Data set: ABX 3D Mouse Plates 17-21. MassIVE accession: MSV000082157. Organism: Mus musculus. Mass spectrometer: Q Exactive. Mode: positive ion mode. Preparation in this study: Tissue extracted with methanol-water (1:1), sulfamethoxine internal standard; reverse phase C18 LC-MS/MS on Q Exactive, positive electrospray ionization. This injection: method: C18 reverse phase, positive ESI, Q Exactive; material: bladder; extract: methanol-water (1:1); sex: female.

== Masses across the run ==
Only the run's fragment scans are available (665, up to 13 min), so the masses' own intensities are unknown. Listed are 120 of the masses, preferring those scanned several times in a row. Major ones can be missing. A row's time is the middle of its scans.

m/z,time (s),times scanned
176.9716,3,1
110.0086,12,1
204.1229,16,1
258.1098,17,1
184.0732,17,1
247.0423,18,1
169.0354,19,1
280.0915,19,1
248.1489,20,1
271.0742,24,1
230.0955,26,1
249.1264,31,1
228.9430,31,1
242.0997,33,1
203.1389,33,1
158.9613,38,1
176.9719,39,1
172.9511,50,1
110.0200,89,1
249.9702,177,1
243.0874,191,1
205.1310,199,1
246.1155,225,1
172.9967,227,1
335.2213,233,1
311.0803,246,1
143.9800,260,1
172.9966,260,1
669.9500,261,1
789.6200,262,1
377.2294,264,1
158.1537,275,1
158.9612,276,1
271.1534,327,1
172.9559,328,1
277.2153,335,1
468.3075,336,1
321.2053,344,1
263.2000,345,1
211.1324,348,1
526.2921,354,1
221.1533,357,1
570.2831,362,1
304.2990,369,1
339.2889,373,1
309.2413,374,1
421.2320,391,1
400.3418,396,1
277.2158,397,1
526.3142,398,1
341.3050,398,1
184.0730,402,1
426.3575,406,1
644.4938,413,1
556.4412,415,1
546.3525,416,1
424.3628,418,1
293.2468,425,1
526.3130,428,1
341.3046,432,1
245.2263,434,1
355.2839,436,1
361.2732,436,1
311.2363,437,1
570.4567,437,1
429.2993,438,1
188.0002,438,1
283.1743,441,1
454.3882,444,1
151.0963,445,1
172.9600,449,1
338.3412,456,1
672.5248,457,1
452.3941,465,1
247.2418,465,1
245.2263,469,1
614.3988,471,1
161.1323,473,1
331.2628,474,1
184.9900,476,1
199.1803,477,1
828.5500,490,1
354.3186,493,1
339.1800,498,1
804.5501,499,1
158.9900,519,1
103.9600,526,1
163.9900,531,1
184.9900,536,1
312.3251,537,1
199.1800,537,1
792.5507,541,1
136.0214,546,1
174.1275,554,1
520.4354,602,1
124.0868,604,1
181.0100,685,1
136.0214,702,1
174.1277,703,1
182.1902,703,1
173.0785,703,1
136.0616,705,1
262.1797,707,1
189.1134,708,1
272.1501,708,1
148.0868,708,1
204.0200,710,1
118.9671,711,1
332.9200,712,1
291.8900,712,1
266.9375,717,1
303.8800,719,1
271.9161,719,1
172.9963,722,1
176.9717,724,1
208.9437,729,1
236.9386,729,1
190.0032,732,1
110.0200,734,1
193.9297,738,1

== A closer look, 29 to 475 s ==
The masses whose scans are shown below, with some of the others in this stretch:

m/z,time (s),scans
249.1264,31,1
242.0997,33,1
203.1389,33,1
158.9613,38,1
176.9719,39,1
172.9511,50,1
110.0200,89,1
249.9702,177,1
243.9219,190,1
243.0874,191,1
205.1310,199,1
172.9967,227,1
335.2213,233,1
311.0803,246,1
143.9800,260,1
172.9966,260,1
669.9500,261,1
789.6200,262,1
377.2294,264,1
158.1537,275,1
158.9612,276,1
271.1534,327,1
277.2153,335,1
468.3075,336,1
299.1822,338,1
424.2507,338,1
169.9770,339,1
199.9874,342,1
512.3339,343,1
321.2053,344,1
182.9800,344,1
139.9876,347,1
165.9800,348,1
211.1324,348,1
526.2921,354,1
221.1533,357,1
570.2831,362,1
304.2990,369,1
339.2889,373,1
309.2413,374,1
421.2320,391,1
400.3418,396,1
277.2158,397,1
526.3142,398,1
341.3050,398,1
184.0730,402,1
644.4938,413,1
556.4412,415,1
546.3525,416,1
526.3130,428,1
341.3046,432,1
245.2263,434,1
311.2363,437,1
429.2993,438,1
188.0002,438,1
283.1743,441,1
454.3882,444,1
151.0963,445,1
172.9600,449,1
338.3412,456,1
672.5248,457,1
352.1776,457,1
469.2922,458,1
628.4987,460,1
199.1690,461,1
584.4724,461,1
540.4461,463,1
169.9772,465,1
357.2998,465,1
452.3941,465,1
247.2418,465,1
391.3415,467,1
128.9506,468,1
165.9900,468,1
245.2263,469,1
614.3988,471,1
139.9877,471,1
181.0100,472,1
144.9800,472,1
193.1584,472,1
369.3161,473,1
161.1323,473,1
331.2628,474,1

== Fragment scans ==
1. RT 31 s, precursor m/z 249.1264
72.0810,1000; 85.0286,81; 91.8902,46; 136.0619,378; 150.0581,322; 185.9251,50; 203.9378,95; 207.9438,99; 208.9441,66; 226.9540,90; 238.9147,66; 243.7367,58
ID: Likely formula C10H20N2O3S ([M+H]+, ion C10H21N2O3S+). Estimated probability 0.97.
Structure candidates for C10H20N2O3S [M+H]+, most likely first:
- CSCCC(NC(=O)C(N)C(C)C)C(=O)O 0.17
- none of these 0.83
Peak assignments:
- 72.0810: C4H10N+
- 85.0286: C4H5O2+
- 150.0581: C5H12NO2S+ loss of C5H9NO

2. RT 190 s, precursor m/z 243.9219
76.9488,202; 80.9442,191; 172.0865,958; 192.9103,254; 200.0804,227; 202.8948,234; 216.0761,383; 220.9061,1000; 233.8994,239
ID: Likely inorganic or metal-containing ion. Estimated probability 0.65.

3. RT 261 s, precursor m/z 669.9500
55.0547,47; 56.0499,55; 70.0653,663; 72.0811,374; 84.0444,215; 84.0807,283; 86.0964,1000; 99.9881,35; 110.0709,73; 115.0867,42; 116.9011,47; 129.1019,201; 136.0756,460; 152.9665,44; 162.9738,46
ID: Small ions: 136.0756 C8H10NO+, 129.1019 C6H13N2O+, 110.0709 C5H8N3+, 86.0964 C5H12N+, 84.0807 C5H10N+, 84.0444 C4H6NO+, 72.0811 C4H10N+, 70.0653 C4H8N+, 56.0499 C3H6N+. Commonly read as 136.0756 (tyrosine immonium), 86.0964 (leucine or isoleucine immonium), 84.0807 (lysine or pipecolate immonium), though other structures fit.

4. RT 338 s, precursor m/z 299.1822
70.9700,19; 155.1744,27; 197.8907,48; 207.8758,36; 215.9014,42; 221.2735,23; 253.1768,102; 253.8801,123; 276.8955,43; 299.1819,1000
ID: Likely inorganic or metal-containing ion. This scan alone may not settle the call. Estimated probability 0.78.

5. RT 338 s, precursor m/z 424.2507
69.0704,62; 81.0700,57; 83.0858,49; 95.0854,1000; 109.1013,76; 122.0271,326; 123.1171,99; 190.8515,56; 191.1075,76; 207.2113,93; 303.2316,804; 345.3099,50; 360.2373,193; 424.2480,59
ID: Best ion formula, uncertain: C23H38NO4S+. Estimated probability 0.75.
Peak assignments:
- 69.0704: C5H9+
- 81.0700: C6H9+
- 83.0858: C6H11+
- 95.0854: C7H11+
- 109.1013: C8H13+
- 122.0271: C3H8NO2S+
- 123.1171: C9H15+
- 207.2113: C15H27+
- 303.2316: C20H31O2+
- 424.2480: C23H38NO4S+ precursor

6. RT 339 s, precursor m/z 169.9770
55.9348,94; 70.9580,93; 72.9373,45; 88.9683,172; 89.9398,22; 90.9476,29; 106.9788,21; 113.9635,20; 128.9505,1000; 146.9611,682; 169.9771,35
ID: Likely inorganic or metal-containing ion. Estimated probability 0.80.

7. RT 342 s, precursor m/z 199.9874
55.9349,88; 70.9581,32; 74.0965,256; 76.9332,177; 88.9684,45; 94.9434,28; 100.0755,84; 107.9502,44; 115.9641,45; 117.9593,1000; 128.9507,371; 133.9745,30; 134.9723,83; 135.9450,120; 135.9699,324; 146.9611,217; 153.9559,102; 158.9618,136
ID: Likely inorganic or metal-containing ion. Estimated probability 0.80.

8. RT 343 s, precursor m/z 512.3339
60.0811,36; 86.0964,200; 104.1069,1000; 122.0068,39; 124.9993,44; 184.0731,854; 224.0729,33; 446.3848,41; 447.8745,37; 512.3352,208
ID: Tentatively the lipid LPC 16:0;O (C24H50NO8P, [M+H]+). Estimated probability 0.98.
Peak assignments:
- 86.0964: C5H12N+
- 104.1069: C5H14NO+
- 124.9993: C2H6O4P+
- 184.0731: C5H15NO4P+
- 512.3352: C24H51NO8P+ precursor

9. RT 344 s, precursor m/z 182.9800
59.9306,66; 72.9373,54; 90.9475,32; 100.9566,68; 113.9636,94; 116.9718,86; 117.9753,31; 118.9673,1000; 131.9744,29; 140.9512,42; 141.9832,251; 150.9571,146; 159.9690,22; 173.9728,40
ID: Likely inorganic or metal-containing ion. Estimated probability 0.80.

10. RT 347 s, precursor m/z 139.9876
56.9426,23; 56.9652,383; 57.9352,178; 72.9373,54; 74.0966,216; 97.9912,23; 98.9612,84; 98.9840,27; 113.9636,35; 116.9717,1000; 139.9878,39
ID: Likely inorganic or metal-containing ion. Estimated probability 0.80.

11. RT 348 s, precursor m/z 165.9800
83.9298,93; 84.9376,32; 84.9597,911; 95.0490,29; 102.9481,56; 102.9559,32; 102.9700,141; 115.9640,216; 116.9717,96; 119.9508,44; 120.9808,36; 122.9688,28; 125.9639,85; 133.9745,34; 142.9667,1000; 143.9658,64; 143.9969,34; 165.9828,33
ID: Likely inorganic or metal-containing ion. Estimated probability 0.80.

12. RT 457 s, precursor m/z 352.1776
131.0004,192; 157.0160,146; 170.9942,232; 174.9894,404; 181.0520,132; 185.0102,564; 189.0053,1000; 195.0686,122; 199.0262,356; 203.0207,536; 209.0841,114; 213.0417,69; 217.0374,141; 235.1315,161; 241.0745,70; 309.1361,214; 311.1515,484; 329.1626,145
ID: Likely metal adduct ion. Estimated probability 0.76.

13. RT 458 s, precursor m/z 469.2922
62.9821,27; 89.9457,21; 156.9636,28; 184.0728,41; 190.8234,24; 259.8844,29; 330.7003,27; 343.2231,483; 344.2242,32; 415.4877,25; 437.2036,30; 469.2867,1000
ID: Ranked ion formulas (unconfirmed): C22H46O8P+ 0.16.

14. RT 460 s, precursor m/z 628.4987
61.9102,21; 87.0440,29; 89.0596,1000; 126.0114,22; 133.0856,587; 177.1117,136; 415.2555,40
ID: [M+NH4]+ of C32H66O10; a weak lead is CCCCCCCCCCCCCCOCCOCCOCCOCCOCCOCCOCCOCCOCCO or something close to it. Estimated probability 0.66.
Peak assignments:
- 89.0596: C4H9O2+
- 133.0856: C6H13O3+
- 177.1117: C8H17O4+

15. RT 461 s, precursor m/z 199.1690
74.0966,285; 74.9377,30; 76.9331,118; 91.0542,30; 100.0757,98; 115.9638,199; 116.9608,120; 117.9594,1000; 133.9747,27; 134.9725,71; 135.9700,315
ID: Likely formula C12H22O2 ([M+H]+, ion C12H23O2+). Some main peaks are unassigned, so the spectrum may be mixed.

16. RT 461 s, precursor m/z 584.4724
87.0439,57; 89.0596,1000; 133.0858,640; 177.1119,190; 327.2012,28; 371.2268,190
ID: [M+NH4]+ of C30H62O9; a weak lead is CCCCCCCCCCCCCCOCCOCCOCCOCCOCCOCCOCCOCCO or something close to it. Estimated probability 0.60.
Peak assignments:
- 87.0439: C4H7O2+
- 89.0596: C4H9O2+
- 133.0858: C6H13O3+
- 177.1119: C8H17O4+
- 371.2268: C16H35O9+

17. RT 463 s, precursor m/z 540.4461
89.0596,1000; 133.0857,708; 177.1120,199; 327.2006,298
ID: [M+NH4]+ of C28H58O8; a weak lead is CCCCCCCCCCCCCCOCCOCCOCCOCCOCCOCCOCCO or something close to it. Estimated probability 0.61.
Peak assignments:
- 327.2006: C14H31O8+

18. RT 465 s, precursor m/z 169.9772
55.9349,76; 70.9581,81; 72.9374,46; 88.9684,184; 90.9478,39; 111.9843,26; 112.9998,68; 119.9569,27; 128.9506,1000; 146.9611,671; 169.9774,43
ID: Likely inorganic or metal-containing ion. Estimated probability 0.80.

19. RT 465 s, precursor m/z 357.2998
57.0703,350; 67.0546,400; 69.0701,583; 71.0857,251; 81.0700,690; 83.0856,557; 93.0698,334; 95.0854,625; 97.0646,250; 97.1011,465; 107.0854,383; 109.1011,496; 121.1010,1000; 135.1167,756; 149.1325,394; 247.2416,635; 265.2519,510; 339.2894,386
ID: Tentatively the lipid MG 18:1 (C21H40O4, [M+H]+). Estimated probability 0.51.
Peak assignments:
- 57.0703: C4H9+
- 67.0546: C5H7+
- 69.0701: C5H9+
- 71.0857: C5H11+
- 81.0700: C6H9+
- 83.0856: C6H11+
- 93.0698: C7H9+
- 95.0854: C7H11+
- 97.0646: C6H9O+
- 97.1011: C7H13+
- 107.0854: C8H11+
- 109.1011: C8H13+
- 121.1010: C9H13+
- 135.1167: C10H15+
- 149.1325: C11H17+
- 247.2416: C18H31+
- 265.2519: C18H33O+ loss of C3H8O3
- 339.2894: C21H39O3+ loss of H2O

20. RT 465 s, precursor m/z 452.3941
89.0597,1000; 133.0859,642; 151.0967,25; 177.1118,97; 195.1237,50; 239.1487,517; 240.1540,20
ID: [M+NH4]+ of C24H50O6; probably CCCCCCCCCCCCCCOCCOCCOCCOCCOCCO or a near isomer. Estimated probability 0.75.
Peak assignments:
- 239.1487: C10H23O6+

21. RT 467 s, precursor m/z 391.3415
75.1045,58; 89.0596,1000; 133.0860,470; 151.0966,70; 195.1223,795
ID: [M+H]+ of C22H46O5; probably 2-[2-[2-(2-tetradecoxyethoxy)ethoxy]ethoxy]ethanol, CCCCCCCCCCCCCCOCCOCCOCCOCCO or a near isomer. Estimated probability 0.72.
Peak assignments:
- 151.0966: C6H15O4+
- 195.1223: C8H19O5+

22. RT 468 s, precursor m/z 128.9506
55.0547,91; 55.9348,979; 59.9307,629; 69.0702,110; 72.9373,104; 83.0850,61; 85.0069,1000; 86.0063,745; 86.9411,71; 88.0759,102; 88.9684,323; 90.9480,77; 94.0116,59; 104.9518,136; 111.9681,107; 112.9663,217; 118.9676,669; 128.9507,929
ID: Likely inorganic or metal-containing ion. Estimated probability 0.80.

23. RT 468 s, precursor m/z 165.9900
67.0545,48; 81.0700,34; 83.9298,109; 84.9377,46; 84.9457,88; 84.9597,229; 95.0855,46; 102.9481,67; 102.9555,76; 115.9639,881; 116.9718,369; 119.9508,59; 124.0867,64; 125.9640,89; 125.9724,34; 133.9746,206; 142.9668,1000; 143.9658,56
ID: Likely inorganic or metal-containing ion. Estimated probability 0.80.

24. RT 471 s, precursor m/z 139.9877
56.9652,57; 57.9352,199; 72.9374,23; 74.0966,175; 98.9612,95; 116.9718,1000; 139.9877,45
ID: Likely inorganic or metal-containing ion. Estimated probability 0.80.

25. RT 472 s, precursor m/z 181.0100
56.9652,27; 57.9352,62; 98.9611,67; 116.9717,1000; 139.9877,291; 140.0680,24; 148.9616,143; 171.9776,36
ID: Likely inorganic or metal-containing ion. Estimated probability 0.80.

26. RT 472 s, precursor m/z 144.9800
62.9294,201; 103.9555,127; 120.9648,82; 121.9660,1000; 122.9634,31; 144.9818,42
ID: Likely inorganic or metal-containing ion. Estimated probability 0.80.

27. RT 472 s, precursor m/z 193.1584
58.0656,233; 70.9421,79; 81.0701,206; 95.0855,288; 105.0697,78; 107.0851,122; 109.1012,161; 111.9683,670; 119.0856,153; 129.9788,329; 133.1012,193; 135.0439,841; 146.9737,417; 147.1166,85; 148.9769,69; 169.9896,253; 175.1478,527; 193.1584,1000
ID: Likely formula C13H20O ([M+H]+, ion C13H21O+). Some main peaks are unassigned, so the spectrum may be mixed.

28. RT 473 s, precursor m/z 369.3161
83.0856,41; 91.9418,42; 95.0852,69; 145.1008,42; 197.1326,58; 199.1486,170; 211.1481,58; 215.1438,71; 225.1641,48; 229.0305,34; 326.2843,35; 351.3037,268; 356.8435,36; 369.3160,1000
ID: Small ions: 145.1008 C11H13+, 95.0852 C7H11+, 83.0856 C6H11+.

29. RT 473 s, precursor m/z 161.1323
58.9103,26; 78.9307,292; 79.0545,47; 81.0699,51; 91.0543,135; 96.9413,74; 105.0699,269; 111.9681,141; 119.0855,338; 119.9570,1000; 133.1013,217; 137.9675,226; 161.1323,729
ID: Composition C12H17+; not identified further. This scan alone may not settle the call.

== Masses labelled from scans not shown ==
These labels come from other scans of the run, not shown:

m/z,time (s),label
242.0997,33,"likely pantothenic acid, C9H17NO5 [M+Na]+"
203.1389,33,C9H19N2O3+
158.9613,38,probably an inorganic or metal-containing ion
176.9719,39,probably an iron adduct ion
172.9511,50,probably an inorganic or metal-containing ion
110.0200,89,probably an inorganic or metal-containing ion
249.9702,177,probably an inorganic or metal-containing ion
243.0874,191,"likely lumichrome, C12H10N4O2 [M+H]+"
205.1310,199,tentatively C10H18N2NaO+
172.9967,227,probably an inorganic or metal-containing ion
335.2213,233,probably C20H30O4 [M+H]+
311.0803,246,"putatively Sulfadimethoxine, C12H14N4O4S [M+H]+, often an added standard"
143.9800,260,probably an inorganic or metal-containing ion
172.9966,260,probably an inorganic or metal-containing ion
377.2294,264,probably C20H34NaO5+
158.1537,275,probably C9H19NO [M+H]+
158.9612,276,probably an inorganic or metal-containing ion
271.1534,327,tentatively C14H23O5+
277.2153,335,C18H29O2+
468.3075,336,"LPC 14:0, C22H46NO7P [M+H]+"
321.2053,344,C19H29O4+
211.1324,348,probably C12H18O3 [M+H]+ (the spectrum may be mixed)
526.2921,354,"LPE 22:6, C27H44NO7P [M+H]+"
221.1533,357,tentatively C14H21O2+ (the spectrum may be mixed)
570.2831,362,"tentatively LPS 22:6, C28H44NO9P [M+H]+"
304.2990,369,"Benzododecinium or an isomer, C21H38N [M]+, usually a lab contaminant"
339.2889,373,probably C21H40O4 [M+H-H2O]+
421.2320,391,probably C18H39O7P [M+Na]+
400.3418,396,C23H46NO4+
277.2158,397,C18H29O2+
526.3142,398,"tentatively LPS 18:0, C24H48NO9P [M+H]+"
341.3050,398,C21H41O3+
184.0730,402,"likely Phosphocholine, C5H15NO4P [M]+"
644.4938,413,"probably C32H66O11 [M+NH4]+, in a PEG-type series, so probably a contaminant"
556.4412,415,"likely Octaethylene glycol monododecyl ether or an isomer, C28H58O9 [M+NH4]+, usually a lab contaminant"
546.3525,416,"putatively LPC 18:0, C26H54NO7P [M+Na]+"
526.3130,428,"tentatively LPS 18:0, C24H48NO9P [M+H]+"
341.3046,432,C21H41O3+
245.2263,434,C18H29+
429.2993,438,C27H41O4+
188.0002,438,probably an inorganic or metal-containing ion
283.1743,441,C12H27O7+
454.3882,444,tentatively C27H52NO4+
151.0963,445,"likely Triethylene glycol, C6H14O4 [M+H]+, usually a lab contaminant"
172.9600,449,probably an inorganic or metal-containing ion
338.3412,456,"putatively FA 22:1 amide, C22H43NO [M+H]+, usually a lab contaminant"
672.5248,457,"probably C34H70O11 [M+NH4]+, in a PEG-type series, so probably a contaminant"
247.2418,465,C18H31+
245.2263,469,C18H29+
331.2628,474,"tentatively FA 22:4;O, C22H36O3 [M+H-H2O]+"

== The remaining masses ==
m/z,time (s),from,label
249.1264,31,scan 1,probably C10H20N2O3S [M+H]+
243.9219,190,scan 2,probably an inorganic or metal-containing ion
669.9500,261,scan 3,no label
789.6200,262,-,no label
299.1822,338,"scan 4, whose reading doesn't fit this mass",no label
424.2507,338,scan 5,tentatively C23H38NO4S+
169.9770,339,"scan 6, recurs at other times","probably an inorganic or metal-containing ion (perhaps background, or a peak's tail)"
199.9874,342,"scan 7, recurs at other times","probably an inorganic or metal-containing ion (perhaps background, or a peak's tail)"
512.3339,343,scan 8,"tentatively LPC 16:0;O, C24H50NO8P [M+H]+"
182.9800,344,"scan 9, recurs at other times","probably an inorganic or metal-containing ion (perhaps background, or a peak's tail)"
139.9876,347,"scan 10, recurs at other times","probably an inorganic or metal-containing ion (perhaps background, or a peak's tail)"
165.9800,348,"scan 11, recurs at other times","probably an inorganic or metal-containing ion (perhaps background, or a peak's tail)"
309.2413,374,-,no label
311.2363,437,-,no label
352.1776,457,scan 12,probably a metal adduct ion
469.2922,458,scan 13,no label
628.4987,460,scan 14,"tentatively CCCCCCCCCCCCCCOCCOCCOCCOCCOCCOCCOCCOCCOCCO or an isomer, C32H66O10 [M+NH4]+, usually a lab contaminant"
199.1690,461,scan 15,probably C12H22O2 [M+H]+ (the spectrum may be mixed)
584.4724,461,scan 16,"tentatively CCCCCCCCCCCCCCOCCOCCOCCOCCOCCOCCOCCOCCO or an isomer, C30H62O9 [M+NH4]+, usually a lab contaminant"
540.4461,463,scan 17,"tentatively CCCCCCCCCCCCCCOCCOCCOCCOCCOCCOCCOCCO or an isomer, C28H58O8 [M+NH4]+, usually a lab contaminant"
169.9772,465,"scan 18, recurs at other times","probably an inorganic or metal-containing ion (perhaps background, or a peak's tail)"
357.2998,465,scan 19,"tentatively MG 18:1, C21H40O4 [M+H]+"
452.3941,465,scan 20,"likely CCCCCCCCCCCCCCOCCOCCOCCOCCOCCO or an isomer, C24H50O6 [M+NH4]+, usually a lab contaminant"
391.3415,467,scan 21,"likely 2-[2-[2-(2-tetradecoxyethoxy)ethoxy]ethoxy]ethanol or an isomer, C22H46O5 [M+H]+, usually a lab contaminant"
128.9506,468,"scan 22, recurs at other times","probably an inorganic or metal-containing ion (perhaps background, or a peak's tail)"
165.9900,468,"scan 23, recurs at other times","probably an inorganic or metal-containing ion (perhaps background, or a peak's tail)"
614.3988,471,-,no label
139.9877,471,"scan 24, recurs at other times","probably an inorganic or metal-containing ion (perhaps background, or a peak's tail)"
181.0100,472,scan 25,probably an inorganic or metal-containing ion
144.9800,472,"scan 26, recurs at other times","probably an inorganic or metal-containing ion (perhaps background, or a peak's tail)"
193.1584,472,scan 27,probably C13H20O [M+H]+ (the spectrum may be mixed)
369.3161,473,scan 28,no label
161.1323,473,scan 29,probably C12H17+